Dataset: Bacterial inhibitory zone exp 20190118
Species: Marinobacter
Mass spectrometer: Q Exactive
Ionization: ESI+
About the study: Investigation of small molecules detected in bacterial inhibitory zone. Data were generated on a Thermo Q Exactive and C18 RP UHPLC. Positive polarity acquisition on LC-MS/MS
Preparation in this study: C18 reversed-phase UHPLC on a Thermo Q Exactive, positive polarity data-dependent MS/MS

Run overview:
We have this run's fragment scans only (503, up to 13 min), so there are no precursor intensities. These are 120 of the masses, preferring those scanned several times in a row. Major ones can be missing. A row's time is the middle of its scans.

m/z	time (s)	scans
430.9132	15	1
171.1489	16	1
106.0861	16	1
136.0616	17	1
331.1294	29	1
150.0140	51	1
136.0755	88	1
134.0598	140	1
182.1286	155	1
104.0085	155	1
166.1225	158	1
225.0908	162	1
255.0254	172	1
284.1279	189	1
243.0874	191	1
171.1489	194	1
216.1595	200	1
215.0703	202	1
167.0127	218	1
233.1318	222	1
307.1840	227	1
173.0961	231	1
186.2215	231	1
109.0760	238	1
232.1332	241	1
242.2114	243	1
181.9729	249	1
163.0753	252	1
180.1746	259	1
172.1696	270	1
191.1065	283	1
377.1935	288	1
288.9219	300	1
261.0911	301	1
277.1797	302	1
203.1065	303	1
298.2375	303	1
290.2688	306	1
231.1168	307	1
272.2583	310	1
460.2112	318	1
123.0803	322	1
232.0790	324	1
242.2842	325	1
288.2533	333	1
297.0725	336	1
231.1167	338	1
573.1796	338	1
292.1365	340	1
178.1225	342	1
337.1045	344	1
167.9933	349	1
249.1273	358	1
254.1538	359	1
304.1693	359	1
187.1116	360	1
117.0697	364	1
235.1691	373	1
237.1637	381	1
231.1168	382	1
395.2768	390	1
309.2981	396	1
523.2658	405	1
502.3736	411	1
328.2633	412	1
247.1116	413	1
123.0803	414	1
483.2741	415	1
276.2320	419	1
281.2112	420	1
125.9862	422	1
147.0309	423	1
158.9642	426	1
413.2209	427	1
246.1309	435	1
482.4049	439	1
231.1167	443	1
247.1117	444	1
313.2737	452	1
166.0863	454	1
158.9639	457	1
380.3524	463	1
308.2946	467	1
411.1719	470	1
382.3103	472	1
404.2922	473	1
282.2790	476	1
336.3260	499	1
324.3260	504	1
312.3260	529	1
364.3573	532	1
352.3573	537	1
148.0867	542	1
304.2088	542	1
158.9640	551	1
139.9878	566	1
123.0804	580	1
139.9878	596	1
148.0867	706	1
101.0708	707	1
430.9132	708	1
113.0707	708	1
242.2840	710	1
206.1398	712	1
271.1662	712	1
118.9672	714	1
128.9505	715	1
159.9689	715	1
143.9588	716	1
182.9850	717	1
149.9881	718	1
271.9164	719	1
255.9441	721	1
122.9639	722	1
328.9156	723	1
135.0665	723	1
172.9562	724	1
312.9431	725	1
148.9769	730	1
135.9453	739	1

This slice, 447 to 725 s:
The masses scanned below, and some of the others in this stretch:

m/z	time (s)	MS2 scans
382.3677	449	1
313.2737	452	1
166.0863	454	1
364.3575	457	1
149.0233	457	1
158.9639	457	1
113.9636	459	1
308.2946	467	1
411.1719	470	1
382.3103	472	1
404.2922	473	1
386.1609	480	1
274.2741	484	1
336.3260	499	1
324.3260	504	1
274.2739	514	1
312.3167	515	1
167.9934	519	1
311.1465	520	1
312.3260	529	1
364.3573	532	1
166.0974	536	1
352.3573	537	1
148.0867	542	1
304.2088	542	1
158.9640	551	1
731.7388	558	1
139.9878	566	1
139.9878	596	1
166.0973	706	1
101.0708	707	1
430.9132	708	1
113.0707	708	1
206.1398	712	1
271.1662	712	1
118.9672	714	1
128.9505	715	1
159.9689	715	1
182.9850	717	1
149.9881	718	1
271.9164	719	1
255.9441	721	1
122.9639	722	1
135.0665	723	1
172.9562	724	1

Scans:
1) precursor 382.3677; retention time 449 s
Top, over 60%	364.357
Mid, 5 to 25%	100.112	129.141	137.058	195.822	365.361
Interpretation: Ion C24H48NO2+, likely [M+H]+ of C24H47NO2; structure open. Estimated probability 0.92.
Annotated peaks:
100.112 C6H14N+
364.357 C24H46NO+
Candidates for C24H47NO2 [M+H]+, with the chance of each:
N-cyclohexyl-12-hydroxyoctadecanamide, CCCCCCC(O)CCCCCCCCCCC(=O)NC1CCCCC1 (0.39)
N-(6-hydroxyhexyl)octadec-9-enamide, CCCCCCCCC=CCCCCCCCC(=O)NCCCCCCO (0.04)
none of these (0.57)

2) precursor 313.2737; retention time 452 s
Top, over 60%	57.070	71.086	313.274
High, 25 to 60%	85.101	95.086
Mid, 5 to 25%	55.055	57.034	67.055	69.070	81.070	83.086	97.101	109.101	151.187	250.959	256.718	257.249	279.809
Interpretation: Likely the lipid MG 16:0 (C19H38O4, [M+H-H2O]+). Estimated probability 0.83.
Annotated peaks:
55.055 C4H7+
57.034 C3H5O+
57.070 C4H9+
67.055 C5H7+
69.070 C5H9+
71.086 C5H11+
81.070 C6H9+
83.086 C6H11+
85.101 C6H13+
95.086 C7H11+
97.101 C7H13+
109.101 C8H13+
257.249 C16H33O2+
313.274 C19H37O3+ precursor

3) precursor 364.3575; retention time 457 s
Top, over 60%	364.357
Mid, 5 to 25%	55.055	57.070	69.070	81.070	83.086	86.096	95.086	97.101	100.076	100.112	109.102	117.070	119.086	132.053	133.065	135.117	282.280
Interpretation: Ion C24H46NO+, likely [M+H]+ of C24H45NO; structure open. Estimated probability 0.79.
Annotated peaks:
55.055 C4H7+
57.070 C4H9+
69.070 C5H9+
81.070 C6H9+
83.086 C6H11+
86.096 C5H12N+
95.086 C7H11+
97.101 C7H13+
100.076 C5H10NO+
100.112 C6H14N+
109.102 C8H13+
117.070 C9H9+
119.086 C9H11+
135.117 C10H15+
282.280 C18H36NO+
364.357 C24H46NO+ precursor

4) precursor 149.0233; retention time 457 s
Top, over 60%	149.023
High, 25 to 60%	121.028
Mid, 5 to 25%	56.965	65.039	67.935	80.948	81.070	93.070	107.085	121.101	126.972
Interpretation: Best ion formula, uncertain: C8H5O3+.

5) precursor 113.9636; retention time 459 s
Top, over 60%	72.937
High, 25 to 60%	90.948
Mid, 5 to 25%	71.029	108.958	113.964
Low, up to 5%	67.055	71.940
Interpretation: Likely iron adduct ion: FeC2H4NO+. Estimated probability 0.97.

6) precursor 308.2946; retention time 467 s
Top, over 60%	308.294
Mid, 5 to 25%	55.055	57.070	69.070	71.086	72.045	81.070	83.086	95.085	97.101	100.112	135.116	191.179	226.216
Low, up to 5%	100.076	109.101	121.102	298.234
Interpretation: Ion formula C20H38NO+; adduct and structure open. Estimated probability 1.00.
Annotated peaks:
55.055 C4H7+
57.070 C4H9+
69.070 C5H9+
71.086 C5H11+
72.045 C3H6NO+
81.070 C6H9+
83.086 C6H11+
95.085 C7H11+
97.101 C7H13+
100.076 C5H10NO+
100.112 C6H14N+
109.101 C8H13+
121.102 C9H13+
135.116 C10H15+
191.179 C14H23+
226.216 C14H28NO+
308.294 C20H38NO+ precursor

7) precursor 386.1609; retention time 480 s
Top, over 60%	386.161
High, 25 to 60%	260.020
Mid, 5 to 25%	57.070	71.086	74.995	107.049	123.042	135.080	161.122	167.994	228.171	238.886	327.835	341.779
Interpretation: Small ions: 71.086 C5H11+, 57.070 C4H9+.

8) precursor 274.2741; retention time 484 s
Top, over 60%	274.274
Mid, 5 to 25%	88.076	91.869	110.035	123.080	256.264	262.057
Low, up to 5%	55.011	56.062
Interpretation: Ion formula C16H36NO2+; adduct and structure open.

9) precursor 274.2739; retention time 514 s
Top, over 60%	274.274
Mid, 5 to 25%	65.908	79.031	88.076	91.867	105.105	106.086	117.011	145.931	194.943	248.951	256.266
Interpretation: Ion formula C16H36NO2+; adduct and structure open.

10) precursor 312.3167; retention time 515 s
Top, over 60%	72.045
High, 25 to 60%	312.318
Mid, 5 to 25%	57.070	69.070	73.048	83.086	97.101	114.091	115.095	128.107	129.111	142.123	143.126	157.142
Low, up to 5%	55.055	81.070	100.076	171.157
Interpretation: Small ions: 97.101 C7H13+, 83.086 C6H11+, 72.045 C3H6NO+, 69.070 C5H9+, 57.070 C4H9+.

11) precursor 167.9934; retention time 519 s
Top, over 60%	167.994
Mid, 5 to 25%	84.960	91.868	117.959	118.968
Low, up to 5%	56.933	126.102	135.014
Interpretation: Likely inorganic or metal-containing ion. This scan alone may not settle the call. Estimated probability 0.78.

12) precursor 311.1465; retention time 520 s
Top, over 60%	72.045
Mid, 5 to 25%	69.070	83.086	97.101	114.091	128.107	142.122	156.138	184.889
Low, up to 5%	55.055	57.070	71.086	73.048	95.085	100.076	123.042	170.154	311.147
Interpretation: Best ion formula, uncertain: C14H24NaO6+. The call may need more than this one scan.

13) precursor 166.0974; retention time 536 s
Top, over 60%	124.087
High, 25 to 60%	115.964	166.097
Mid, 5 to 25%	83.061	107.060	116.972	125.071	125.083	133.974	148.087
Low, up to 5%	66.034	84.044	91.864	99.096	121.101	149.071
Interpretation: Ion C8H12N3O+, likely [M+H]+ of C8H11N3O; structure open. Estimated probability 0.94.
Annotated peaks:
83.061 C4H7N2+
107.060 C6H7N2+
124.087 C6H10N3+
125.071 C6H9N2O+
148.087 C8H10N3+
149.071 C8H9N2O+
166.097 C8H12N3O+ precursor

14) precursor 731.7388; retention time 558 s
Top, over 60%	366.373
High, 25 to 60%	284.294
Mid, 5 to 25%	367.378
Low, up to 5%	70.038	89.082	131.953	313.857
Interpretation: Best ion formula, uncertain: C48H95N2O2+. Estimated probability 0.78.
Annotated peaks:
284.294 C18H38NO+
366.373 C24H48NO+

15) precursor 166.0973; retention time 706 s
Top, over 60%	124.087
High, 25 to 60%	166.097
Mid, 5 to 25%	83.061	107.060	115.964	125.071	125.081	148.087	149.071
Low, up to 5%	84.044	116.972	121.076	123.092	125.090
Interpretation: Ion formula C8H12N3O+; adduct and structure open. Estimated probability 1.00.
Annotated peaks:
83.061 C4H7N2+
107.060 C6H7N2+
123.092 C7H11N2+
124.087 C6H10N3+
125.071 C6H9N2O+
148.087 C8H10N3+
149.071 C8H9N2O+
166.097 C8H12N3O+ precursor

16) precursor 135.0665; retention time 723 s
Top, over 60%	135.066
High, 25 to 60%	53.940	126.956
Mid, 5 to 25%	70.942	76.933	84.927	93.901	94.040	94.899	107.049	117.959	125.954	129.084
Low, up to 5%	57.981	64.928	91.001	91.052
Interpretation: Likely inorganic or metal-containing ion. Estimated probability 0.80.

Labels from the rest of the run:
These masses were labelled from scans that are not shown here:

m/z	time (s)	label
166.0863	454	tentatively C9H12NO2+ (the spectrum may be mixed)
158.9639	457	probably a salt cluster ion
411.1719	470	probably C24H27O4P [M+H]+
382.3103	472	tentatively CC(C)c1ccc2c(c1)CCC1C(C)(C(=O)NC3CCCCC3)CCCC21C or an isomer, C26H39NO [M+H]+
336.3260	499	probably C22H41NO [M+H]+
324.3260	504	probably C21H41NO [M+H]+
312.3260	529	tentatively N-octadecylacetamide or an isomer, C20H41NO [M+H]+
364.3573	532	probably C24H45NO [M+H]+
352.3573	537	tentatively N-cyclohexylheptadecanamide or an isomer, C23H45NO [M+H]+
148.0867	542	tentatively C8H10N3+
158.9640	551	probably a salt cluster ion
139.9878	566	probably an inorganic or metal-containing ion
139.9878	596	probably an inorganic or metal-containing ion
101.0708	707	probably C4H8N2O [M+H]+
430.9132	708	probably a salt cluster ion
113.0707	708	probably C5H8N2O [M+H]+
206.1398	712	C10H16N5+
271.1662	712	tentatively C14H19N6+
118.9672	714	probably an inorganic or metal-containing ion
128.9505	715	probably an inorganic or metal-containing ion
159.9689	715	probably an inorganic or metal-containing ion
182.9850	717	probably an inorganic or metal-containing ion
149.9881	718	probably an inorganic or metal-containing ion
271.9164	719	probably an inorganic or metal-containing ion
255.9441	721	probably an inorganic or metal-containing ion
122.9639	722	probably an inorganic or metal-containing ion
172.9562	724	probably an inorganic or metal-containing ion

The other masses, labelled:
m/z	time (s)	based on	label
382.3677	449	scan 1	probably C24H47NO2 [M+H]+
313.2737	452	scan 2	likely MG 16:0, C19H38O4 [M+H-H2O]+
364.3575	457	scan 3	probably C24H45NO [M+H]+
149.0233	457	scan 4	tentatively C8H5O3+
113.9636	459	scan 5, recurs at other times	probably an iron adduct ion (perhaps background, or a peak's tail)
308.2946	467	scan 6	C20H38NO+
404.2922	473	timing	probably [M+Na]+ of the molecule that gives 382.3103 (C26H39NO)
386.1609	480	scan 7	not assigned
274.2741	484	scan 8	probably C16H36NO2+
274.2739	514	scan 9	probably C16H36NO2+
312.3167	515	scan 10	not assigned
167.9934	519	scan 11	probably an inorganic or metal-containing ion
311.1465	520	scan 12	tentatively C14H24NaO6+
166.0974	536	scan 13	probably C8H11N3O [M+H]+
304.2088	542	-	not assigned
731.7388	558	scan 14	tentatively C48H95N2O2+
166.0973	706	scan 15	C8H12N3O+
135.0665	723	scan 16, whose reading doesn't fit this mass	not assigned

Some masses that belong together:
- At 472 s, 2 masses probably come from one molecule, tentatively CC(C)c1ccc2c(c1)CCC1C(C)(C(=O)NC3CCCCC3)CCCC21C or an isomer (C26H39NO): 382.3103 [M+H]+ and 404.2922 [M+Na]+.